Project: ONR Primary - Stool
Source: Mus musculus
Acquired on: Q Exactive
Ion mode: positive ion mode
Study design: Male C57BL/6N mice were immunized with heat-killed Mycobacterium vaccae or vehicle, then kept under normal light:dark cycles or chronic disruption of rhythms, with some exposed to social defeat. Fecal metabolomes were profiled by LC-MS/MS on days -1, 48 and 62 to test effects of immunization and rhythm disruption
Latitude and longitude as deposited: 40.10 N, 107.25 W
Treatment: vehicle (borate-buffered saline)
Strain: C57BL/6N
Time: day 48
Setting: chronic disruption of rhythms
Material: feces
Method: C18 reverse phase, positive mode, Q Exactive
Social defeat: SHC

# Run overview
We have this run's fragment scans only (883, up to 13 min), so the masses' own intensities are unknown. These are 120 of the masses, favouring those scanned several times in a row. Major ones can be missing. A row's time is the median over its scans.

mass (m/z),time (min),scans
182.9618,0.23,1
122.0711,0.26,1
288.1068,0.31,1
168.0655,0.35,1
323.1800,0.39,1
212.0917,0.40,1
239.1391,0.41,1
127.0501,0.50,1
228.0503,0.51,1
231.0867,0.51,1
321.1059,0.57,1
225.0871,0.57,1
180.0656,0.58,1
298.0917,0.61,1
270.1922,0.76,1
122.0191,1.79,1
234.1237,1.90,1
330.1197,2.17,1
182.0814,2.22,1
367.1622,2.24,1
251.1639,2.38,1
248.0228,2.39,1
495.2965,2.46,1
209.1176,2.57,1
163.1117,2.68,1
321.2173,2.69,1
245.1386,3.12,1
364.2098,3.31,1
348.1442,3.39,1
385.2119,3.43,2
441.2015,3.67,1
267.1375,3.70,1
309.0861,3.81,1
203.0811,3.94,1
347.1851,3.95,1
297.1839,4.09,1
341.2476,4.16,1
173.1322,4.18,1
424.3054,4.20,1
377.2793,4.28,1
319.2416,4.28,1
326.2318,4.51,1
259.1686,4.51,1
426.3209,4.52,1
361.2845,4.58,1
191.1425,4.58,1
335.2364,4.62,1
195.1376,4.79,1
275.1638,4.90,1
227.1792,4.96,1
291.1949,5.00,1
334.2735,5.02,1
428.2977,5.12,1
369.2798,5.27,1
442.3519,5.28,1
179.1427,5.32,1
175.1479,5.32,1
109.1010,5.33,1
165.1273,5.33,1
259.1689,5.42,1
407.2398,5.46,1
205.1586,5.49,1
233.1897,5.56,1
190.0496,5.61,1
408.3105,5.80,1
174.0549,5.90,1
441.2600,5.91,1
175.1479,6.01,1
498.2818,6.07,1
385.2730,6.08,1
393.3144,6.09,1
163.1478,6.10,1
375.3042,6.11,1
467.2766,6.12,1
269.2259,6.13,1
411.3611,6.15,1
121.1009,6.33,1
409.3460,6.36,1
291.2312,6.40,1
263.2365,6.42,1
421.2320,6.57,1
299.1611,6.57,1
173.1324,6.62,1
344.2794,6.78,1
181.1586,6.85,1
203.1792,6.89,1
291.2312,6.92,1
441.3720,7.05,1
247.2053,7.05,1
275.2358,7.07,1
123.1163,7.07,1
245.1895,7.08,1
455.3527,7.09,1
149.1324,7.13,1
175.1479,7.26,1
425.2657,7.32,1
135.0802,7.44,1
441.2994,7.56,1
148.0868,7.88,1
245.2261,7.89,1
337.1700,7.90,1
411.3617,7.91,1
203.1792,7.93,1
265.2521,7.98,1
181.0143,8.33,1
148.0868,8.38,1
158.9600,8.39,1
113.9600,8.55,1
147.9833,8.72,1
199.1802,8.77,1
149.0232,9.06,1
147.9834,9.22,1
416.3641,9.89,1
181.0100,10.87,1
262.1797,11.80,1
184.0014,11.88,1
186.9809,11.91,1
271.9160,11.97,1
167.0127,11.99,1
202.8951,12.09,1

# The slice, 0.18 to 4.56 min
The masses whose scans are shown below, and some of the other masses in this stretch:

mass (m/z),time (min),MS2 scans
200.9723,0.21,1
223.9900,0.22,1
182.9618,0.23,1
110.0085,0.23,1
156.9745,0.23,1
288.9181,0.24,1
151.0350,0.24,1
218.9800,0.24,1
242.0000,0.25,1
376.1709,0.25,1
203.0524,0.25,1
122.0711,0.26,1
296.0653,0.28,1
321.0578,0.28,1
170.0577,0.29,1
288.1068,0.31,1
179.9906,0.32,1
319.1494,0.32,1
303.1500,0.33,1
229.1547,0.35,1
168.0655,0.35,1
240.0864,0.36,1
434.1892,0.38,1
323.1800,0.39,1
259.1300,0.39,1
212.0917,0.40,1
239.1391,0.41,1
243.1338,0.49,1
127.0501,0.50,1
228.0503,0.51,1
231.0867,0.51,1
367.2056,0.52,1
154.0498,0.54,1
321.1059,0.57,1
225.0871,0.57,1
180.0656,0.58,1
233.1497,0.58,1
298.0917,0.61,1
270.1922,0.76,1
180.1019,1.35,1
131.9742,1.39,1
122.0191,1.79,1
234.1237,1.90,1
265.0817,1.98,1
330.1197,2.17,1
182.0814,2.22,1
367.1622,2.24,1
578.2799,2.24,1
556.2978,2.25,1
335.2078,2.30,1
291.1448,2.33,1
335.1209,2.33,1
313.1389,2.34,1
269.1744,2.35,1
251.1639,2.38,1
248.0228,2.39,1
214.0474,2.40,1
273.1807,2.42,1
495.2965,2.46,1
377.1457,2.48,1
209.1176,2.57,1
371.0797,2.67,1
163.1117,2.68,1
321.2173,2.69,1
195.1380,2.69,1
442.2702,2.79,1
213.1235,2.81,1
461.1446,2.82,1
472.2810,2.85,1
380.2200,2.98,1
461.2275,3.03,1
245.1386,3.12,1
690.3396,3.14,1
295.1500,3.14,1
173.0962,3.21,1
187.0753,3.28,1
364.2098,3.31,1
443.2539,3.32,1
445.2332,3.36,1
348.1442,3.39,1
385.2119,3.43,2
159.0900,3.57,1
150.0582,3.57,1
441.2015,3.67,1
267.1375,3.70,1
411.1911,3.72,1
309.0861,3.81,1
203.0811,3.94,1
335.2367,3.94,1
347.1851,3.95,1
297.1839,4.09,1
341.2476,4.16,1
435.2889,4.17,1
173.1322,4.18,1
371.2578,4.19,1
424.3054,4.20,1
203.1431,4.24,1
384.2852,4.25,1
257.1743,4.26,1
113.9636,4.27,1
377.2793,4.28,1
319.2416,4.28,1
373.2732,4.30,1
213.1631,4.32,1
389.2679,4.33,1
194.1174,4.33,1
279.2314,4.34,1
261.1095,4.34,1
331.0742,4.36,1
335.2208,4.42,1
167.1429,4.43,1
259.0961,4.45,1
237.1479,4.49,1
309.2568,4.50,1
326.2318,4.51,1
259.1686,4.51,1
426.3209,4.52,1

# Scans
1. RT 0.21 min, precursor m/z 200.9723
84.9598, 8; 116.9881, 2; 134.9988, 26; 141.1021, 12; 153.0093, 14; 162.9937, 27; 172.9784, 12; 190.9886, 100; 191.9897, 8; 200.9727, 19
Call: Probably not a sample metabolite as such: magnesium adduct ion, MgC8H3NO2S+. (p = 0.62)

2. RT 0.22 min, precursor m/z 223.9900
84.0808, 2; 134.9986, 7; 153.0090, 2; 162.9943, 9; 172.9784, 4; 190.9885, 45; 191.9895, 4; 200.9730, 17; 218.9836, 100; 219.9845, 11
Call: Reads as metal adduct ion. (p = 0.58)

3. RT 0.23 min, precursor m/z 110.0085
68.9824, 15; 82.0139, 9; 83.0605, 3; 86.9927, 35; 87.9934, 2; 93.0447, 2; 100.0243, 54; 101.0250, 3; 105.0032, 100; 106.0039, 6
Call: Probably not a sample metabolite as such: magnesium adduct ion, MgC3H4NO2+. (p = 0.96)

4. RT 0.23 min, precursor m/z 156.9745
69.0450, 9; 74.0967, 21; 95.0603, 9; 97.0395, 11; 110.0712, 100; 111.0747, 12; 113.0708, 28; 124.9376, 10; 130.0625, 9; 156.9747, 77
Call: No confident formula. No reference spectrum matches.

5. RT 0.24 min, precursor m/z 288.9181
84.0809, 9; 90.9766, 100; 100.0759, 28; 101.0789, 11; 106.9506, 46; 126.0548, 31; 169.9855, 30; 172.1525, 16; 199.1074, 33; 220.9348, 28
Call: Reads as inorganic or metal-containing ion. A better scan would help confirm this. (p = 0.78)

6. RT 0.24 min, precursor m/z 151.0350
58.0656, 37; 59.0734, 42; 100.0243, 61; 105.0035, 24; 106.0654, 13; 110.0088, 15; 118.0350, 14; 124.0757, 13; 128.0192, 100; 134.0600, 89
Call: Probably not a sample metabolite as such: magnesium adduct ion, MgC5H7N2O2+. (p = 0.65)

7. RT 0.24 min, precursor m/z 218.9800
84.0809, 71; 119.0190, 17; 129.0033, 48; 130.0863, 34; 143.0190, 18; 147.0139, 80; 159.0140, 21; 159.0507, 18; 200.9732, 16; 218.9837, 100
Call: Reads as inorganic or metal-containing ion. A better scan would help confirm this. (p = 0.78)

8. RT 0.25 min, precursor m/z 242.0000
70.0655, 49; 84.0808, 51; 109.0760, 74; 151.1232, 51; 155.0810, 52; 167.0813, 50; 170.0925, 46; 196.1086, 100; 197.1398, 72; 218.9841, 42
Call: Reads as inorganic or metal-containing ion. A better scan would help confirm this. (p = 0.76)

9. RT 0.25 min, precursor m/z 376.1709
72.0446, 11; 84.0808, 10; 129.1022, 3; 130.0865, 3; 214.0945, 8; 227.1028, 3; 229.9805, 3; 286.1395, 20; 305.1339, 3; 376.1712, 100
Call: Ion formula probably C15H26N3O8+. A better scan would help confirm this. (p = 0.76)

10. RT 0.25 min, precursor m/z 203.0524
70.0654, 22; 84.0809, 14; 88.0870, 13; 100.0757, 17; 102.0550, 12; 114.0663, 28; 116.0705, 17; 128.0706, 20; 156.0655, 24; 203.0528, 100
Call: No confident formula. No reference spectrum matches.

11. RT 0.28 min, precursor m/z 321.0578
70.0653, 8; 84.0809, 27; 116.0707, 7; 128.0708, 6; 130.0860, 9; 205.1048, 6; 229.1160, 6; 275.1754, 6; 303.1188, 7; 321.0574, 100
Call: Reads as inorganic or metal-containing ion. A better scan would help confirm this. (p = 0.78)

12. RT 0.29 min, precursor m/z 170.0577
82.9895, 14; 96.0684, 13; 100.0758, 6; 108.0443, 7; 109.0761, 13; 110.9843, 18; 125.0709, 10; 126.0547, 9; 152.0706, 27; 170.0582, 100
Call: Losses from the precursor: C3H9N to 110.9843. Ion formula probably C6H13KNO2+. This ion alone may not settle the call.

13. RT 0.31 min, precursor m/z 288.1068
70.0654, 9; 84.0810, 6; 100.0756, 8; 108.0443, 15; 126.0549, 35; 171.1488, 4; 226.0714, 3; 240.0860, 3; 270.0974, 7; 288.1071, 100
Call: Fragment formulas: 270.0974 C12H16NO6+, 126.0549 C6H8NO2+, 108.0443 C6H6NO+, 100.0756 C5H10NO+, 84.0810 C5H10N+, 70.0654 C4H8N+. Ion C12H18NO7+; neutral C12H17NO7, RDBE 5; structure open.

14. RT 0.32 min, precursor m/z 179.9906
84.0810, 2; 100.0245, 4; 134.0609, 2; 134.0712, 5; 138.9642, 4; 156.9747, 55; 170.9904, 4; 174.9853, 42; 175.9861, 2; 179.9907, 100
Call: Reads as inorganic or metal-containing ion. (p = 0.80)

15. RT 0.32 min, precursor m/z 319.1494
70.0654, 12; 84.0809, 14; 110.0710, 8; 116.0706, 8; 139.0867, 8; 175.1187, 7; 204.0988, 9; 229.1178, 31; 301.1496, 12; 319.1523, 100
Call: Losses from the precursor: C6H12O6 to 139.0867, C8H13NO5 to 116.0706. By mass alone: 139.0867 C7H11N2O+, 116.0706 C5H10NO2+, 110.0710 C5H8N3+, 84.0809 C5H10N+, 70.0654 C4H8N+. Possible markers: 110.0710 (histidine immonium), 84.0809 (lysine or pipecolate immonium), 70.0654 (proline immonium). No confident formula. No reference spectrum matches.

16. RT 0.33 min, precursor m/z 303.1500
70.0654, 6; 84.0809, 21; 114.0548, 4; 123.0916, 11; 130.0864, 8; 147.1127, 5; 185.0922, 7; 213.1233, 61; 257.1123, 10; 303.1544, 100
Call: By mass alone: 147.1127 C6H15N2O2+, 130.0864 C6H12NO2+, 123.0916 C7H11N2+, 84.0809 C5H10N+, 70.0654 C4H8N+. Possible markers: 84.0809 (lysine or pipecolate immonium). No confident formula. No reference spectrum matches.

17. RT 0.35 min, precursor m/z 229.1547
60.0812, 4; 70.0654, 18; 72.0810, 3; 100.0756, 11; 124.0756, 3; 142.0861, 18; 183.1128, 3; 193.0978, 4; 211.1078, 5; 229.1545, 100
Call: Losses from the precursor: C2H6O to 183.1128. Composition C11H21N2O3+; not identified further. A better scan would help confirm this. (p = 0.90)

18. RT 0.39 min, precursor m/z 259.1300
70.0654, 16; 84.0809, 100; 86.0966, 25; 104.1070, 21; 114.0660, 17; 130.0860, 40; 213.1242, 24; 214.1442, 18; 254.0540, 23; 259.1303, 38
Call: Losses from the precursor: CH2O2 to 213.1242. By mass alone: 130.0860 C6H12NO2+, 114.0660 C4H8N3O+, 104.1070 C5H14NO+, 86.0966 C5H12N+, 84.0809 C5H10N+. Possible markers: 104.1070 (choline), 86.0966 (leucine or isoleucine immonium), 84.0809 (lysine or pipecolate immonium). No confident formula. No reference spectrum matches.

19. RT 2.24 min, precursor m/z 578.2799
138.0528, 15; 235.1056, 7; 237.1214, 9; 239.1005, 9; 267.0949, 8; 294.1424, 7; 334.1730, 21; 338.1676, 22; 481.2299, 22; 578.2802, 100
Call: Likely formula C25H41N5O9 ([M+Na]+, ion C25H41N5NaO9+). (p = 0.90)

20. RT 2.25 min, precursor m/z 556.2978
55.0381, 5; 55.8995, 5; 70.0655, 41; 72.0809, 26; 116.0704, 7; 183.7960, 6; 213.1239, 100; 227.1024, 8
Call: Elutes with scan 19, and together they fit one molecule, C25H41N5O9, as [M+Na]+ there and [M+H]+ here. The ion is then C25H42N5O9+.

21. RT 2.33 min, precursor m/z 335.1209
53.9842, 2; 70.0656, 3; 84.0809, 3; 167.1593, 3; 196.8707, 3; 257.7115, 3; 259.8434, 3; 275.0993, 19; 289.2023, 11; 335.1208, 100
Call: Composition C14H20N2NaO6+; not identified further. (p = 0.97) Class: Carboxylic acids and derivatives. This ion alone may not settle the call.

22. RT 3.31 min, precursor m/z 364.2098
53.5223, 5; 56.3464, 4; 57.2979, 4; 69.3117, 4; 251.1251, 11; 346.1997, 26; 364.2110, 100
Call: Losses from the precursor: H2O to 346.1997. Ion formula probably C18H31NNaO5+. A better scan would help confirm this. (p = 0.87)

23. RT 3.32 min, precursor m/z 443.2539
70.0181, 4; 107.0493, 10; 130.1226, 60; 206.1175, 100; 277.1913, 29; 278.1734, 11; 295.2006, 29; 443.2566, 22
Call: Likely formula C25H34N2O5 ([M+H]+, ion C25H35N2O5+). (p = 0.80).
Candidates for C25H34N2O5 [M+H]+, with the chance of each:
- O=C(CCc1ccc(O)cc1)NCCCN(CCCCO)C(=O)CCc1ccc(O)cc1 (in silico), p=18%
- something else, p=82%

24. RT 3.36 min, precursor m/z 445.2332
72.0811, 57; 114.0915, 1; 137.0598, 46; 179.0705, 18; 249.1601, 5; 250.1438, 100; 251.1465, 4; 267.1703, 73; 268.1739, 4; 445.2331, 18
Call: Assigned ions: 267.1703 C14H23N2O3+, 250.1438 C14H20NO3+, 137.0598 C8H9O2+, 72.0811 C4H10N+. [M+H]+ of C24H32N2O6; best candidate, uncertain: JBIR-94, COc1cc(CCC(=O)NCCCCNC(=O)CCc2ccc(O)c(OC)c2)ccc1O. (p = 0.70). Class: Phenols.
Candidates for C24H32N2O6 [M+H]+, with the chance of each:
- JBIR-94, COc1cc(CCC(=O)NCCCCNC(=O)CCc2ccc(O)c(OC)c2)ccc1O, p=70%
- something else, p=30%

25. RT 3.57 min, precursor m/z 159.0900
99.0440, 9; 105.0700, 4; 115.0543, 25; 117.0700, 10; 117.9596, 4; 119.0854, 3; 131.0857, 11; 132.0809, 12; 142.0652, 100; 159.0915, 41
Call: Fragments: 142.0652 C10H8N+, 132.0809 C9H10N+, 117.0700 C9H9+, 115.0543 C9H7+. Likely formula C10H10N2 ([M+H]+, ion C10H11N2+). (p = 0.90).
Candidates for C10H10N2 [M+H]+, with the chance of each:
- 1,8-Diaminonaphthalene, Nc1cccc2cccc(N)c12, p=21%
- 1,5-Naphthalenediamine, Nc1cccc2c(N)cccc12, p=19%
- naphthalene-2,6-diamine, Nc1ccc2cc(N)ccc2c1, p=4%
- naphthalene-2,3-diamine, Nc1cc2ccccc2cc1N, p=4%
- something else, p=52%

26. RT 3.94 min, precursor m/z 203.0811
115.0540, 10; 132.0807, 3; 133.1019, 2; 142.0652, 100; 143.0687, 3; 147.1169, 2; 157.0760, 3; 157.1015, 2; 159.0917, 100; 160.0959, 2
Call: Peaks explained: 159.0917 C10H11N2+, 142.0652 C10H8N+, 115.0540 C9H7+. Composition C11H11N2O2+; not identified further. (p = 0.99)

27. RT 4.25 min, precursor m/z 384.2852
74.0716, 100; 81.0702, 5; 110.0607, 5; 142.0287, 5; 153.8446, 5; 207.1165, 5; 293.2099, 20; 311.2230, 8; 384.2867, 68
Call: Assigned product ions: 311.2230 C18H31O4+, 207.1165 C16H15+, 110.0607 C6H8NO+, 81.0702 C6H9+. Likely formula C20H37N3O4 ([M+H]+, ion C20H38N3O4+). (p = 0.71)

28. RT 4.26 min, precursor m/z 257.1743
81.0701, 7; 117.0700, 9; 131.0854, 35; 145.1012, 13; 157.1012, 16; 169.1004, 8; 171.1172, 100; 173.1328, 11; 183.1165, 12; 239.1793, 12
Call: Ion formula probably C14H25O4+. (p = 0.65)

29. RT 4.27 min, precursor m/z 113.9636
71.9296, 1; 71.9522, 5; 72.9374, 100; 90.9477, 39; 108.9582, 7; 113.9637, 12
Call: Probably not a sample metabolite as such: iron adduct ion, FeC2H4NO+. (p = 0.97)

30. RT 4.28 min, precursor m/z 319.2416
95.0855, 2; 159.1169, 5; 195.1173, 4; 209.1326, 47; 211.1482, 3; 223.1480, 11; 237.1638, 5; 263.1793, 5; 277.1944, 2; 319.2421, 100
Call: Losses from the precursor: C4H8 to 263.1793. Ion formula probably C24H31+. (p = 0.69)

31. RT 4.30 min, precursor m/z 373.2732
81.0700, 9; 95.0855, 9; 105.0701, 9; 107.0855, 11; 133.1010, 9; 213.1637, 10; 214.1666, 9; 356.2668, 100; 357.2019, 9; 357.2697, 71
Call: Ion formula probably C24H37O3+. Much of the strong signal is not assigned to this ion.

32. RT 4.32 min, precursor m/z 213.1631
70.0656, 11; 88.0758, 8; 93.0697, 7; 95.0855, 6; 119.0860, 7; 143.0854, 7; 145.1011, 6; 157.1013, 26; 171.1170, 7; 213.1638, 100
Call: Losses from the precursor: C3H6 to 171.1170, C4H8 to 157.1013, C5H8 to 145.1011. By mass alone: 171.1170 C13H15+, 157.1013 C12H13+, 143.0854 C11H11+, 119.0860 C9H11+, 93.0697 C7H9+. No confident formula. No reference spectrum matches.

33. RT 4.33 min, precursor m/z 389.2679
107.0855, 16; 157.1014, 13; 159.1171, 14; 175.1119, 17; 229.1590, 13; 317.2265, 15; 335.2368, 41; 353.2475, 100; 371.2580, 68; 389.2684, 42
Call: Losses from the precursor: H2O to 371.2580, 2 H2O to 353.2475, 3 H2O to 335.2368. Peaks explained: 371.2580 C24H35O3+, 353.2475 C24H33O2+. Likely formula C24H40O6 ([M+H-2H2O]+, ion C24H37O4+). (p = 0.82). Class: Steroids and steroid derivatives.
Candidates, with the chance of each:
- 3beta,7alpha,12alpha-Trihydroxychol-5-en-24-oic Acid, CC(CCC(=O)O)C1CCC2C3C(O)C=C4CC(O)CCC4(C)C3CC(O)C12C as [M+H-H2O]+, p=11%
- CC(CCC(=O)O)C1CCC2C3C(O)C(O)C4CC(O)CCC4(C)C3CC(O)C12C as [M+H-2H2O]+, p=5%
- CC(CCC(=O)O)C1CCC2C3C(=O)C(O)C4CC(O)CCC4(C)C3CCC12C as [M+H-H2O]+, p=4%
- something else, p=80%

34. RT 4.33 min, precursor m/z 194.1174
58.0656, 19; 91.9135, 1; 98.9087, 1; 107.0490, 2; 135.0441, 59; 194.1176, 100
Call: Losses from the precursor: C3H9N to 135.0441. Peaks explained: 135.0441 C8H7O2+, 58.0656 C3H8N+. [M]+ of C11H16NO2; best candidate, uncertain: (4-carboxyphenyl)methyl-trimethylazanium, C[N+](C)(C)Cc1ccc(C(=O)O)cc1. (p = 0.58).
Candidates for C11H16NO2 [M]+, with the chance of each:
- (4-carboxyphenyl)methyl-trimethylazanium, C[N+](C)(C)Cc1ccc(C(=O)O)cc1, p=58%
- (3-carboxyphenyl)methyl-trimethylazanium, C[N+](C)(C)Cc1cccc(C(=O)O)c1, p=6%
- something else, p=36%

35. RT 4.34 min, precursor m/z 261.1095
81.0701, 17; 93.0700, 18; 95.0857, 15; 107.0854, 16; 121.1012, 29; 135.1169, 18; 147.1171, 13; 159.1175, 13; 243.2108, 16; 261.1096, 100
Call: Fragments: 135.1169 C10H15+, 121.1012 C9H13+, 93.0700 C7H9+. Likely formula C13H18O4 ([M+Na]+, ion C13H18NaO4+). (p = 0.75)

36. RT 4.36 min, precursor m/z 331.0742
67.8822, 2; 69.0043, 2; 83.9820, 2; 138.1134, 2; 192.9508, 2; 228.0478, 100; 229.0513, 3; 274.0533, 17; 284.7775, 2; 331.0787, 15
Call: Ion formula probably C16H15N2O4S+. (p = 0.70). Class: Carboxylic acids and derivatives.
Candidates for C16H14N2O4S [M+H]+, with the chance of each:
- CC(C(=O)NCC(=O)O)c1ccc2oc(-c3cccs3)nc2c1 (in silico), p=12%
- something else, p=88%

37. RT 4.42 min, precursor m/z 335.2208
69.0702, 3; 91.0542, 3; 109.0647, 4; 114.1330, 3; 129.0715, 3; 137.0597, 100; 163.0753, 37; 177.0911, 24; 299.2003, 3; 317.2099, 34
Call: Assigned product ions: 317.2099 C20H29O3+, 177.0911 C11H13O2+, 163.0753 C10H11O2+, 137.0597 C8H9O2+. Composition C20H31O4+; not identified further. (p = 0.96)

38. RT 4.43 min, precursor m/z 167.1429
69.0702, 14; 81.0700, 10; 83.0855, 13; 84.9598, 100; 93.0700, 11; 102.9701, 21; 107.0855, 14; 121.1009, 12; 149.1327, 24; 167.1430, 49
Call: Losses from the precursor: H2O to 149.1327, C2H6O to 121.1009. Composition C11H19O+; not identified further.

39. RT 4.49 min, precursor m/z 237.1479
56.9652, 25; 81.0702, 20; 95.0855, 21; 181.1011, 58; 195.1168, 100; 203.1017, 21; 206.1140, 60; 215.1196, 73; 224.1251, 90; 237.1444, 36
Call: Composition C14H21O3+; not identified further. A better scan would help confirm this. Much of the strong signal is not assigned to this ion.

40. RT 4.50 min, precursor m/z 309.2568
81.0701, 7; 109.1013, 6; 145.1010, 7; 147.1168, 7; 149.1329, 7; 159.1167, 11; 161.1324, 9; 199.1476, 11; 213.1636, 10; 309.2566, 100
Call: By mass alone: 161.1324 C12H17+, 159.1167 C12H15+, 149.1329 C11H17+, 147.1168 C11H15+, 81.0701 C6H9+. No confident formula. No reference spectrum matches.

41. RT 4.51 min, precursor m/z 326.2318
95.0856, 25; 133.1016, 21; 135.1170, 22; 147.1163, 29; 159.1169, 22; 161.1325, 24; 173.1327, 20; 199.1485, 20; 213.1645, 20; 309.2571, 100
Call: Fragments: 161.1325 C12H17+, 159.1169 C12H15+, 147.1163 C11H15+, 135.1170 C10H15+, 133.1016 C10H13+, 95.0856 C7H11+. Ion formula probably C18H32NO4+. (p = 0.87)

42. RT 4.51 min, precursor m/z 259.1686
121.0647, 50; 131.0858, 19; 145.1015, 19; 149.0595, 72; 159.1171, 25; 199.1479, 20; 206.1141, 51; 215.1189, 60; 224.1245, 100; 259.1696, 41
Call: Losses from the precursor: C2H4O2 to 199.1479. Ion formula probably C17H23O2+. (p = 0.70)

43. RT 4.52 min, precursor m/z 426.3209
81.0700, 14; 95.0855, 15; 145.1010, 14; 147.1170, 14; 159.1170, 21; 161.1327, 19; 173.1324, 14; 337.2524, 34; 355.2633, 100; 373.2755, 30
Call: Peaks explained: 373.2755 C24H37O3+, 355.2633 C24H35O2+, 337.2524 C24H33O+. [M+NH4]+ of C24H40O5, probably Muricholic acid, CC(CCC(=O)O)C1CCC2C3C(O)C(O)C4CC(O)CCC4(C)C3CCC12C. (p = 0.72).
Candidates for C24H40O5 [M+NH4]+, with the chance of each:
- Muricholic acid, CC(CCC(=O)O)C1CCC2C3C(O)C(O)C4CC(O)CCC4(C)C3CCC12C, p=72%
- CC(CCC(=O)O)C1CCC2C3C(O)CC4CC(O)CCC4(C)C3C(O)CC12C, p=5%
- something else, p=23%

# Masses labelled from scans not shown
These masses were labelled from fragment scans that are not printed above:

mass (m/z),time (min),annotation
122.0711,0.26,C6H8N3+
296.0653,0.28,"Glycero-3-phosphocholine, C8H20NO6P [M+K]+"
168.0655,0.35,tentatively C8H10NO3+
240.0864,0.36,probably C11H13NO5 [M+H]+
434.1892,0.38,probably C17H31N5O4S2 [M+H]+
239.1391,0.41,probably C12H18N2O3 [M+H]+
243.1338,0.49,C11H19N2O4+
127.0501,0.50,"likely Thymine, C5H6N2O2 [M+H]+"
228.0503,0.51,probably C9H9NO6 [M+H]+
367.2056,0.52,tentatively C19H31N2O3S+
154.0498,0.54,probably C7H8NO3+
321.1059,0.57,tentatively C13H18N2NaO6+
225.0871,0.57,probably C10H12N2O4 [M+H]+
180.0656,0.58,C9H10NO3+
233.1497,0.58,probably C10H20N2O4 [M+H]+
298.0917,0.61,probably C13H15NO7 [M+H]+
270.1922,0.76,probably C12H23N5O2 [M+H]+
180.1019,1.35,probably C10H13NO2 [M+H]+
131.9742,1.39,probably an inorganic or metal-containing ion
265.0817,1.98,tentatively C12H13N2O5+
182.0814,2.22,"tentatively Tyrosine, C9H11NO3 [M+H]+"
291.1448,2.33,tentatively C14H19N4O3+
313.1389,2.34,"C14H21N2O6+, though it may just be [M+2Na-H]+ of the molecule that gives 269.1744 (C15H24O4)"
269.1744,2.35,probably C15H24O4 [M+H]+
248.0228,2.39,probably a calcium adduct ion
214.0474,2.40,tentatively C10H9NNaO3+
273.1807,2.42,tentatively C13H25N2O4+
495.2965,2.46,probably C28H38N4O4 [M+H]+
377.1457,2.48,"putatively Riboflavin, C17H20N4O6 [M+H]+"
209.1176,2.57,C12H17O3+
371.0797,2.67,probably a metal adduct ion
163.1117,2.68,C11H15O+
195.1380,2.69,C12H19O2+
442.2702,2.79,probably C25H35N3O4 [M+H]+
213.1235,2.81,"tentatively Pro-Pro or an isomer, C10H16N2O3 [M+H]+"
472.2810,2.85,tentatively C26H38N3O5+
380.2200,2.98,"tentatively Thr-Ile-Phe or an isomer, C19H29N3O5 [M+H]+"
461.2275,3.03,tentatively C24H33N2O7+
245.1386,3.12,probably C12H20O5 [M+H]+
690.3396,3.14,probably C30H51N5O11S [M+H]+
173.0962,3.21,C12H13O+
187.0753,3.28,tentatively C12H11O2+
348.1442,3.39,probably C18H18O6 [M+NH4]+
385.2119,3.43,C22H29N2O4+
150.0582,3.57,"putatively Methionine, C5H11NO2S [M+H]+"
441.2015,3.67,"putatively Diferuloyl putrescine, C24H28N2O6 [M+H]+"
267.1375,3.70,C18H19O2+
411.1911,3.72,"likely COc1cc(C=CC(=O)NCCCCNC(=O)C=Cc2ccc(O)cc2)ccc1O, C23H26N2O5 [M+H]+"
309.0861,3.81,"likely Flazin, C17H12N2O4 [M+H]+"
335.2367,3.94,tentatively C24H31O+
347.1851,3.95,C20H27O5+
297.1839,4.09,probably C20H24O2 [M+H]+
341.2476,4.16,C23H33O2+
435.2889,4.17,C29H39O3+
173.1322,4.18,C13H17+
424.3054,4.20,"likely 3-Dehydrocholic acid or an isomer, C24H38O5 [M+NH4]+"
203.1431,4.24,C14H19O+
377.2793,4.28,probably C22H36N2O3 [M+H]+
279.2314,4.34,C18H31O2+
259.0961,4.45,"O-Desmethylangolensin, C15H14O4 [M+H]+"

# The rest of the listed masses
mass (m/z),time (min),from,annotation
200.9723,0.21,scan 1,probably a magnesium adduct ion
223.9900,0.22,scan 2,probably a metal adduct ion
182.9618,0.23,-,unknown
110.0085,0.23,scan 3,probably a magnesium adduct ion
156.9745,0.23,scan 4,unknown
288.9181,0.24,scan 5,probably an inorganic or metal-containing ion
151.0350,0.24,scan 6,probably a magnesium adduct ion
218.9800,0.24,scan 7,probably an inorganic or metal-containing ion
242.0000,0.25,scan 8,probably an inorganic or metal-containing ion
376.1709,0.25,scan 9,tentatively C15H26N3O8+
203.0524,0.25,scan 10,unknown
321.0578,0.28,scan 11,probably an inorganic or metal-containing ion
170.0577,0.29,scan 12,tentatively C6H13KNO2+
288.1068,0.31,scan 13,C12H18NO7+
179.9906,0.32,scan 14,probably an inorganic or metal-containing ion
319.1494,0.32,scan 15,unknown
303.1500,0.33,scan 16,unknown
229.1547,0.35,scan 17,probably C11H21N2O3+
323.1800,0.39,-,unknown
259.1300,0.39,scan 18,unknown
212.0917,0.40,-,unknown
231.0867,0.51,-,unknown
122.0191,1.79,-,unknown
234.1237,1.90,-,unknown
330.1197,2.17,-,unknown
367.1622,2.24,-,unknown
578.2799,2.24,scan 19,probably C25H41N5O9 [M+Na]+
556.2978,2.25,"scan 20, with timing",probably [M+H]+ of the molecule that gives 578.2799 (C25H41N5O9)
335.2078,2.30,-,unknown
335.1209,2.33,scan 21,probably C14H20N2NaO6+
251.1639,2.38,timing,probably [M+H-H2O]+ of the molecule that gives 269.1744 (C15H24O4)
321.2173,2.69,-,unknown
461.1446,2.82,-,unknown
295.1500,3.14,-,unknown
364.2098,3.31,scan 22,tentatively C18H31NNaO5+
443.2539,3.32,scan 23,probably C25H34N2O5 [M+H]+
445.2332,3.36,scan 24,"tentatively JBIR-94, C24H32N2O6 [M+H]+"
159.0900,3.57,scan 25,probably C10H10N2 [M+H]+
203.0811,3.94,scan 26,C11H11N2O2+
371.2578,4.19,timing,probably [M+H-2H2O]+ of the molecule that gives 424.3054 (likely 3-Dehydrocholic acid or an isomer)
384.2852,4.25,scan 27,probably C20H37N3O4 [M+H]+
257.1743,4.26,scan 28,tentatively C14H25O4+
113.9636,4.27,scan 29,probably an iron adduct ion
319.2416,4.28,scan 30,tentatively C24H31+
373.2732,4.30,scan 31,tentatively C24H37O3+ (the spectrum may be mixed)
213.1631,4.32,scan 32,unknown
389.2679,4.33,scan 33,probably C24H40O6 [M+H-2H2O]+
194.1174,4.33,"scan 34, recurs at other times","tentatively (4-carboxyphenyl)methyl-trimethylazanium, C11H16NO2 [M]+, usually a lab contaminant (perhaps background, or a peak's tail)"
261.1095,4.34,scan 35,probably C13H18O4 [M+Na]+
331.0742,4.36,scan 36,tentatively C16H15N2O4S+
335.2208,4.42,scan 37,C20H31O4+
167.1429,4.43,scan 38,probably C11H19O+
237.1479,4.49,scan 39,probably C14H21O3+ (the spectrum may be mixed)
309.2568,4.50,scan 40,unknown
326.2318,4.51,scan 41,tentatively C18H32NO4+
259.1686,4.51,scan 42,tentatively C17H23O2+
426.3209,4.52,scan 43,"likely Muricholic acid, C24H40O5 [M+NH4]+"

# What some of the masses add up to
- At 2.24 min, 2 masses probably come from one molecule, C25H41N5O9: 578.2799 [M+Na]+ and 556.2978 [M+H]+.
- At 2.35 min, 2 masses probably come from one molecule, C15H24O4: 269.1744 [M+H]+ and 251.1639 [M+H-H2O]+.
- At 4.20 min, 2 masses probably come from one molecule, likely 3-Dehydrocholic acid or an isomer (C24H38O5): 424.3054 [M+NH4]+ and 371.2578 [M+H-2H2O]+.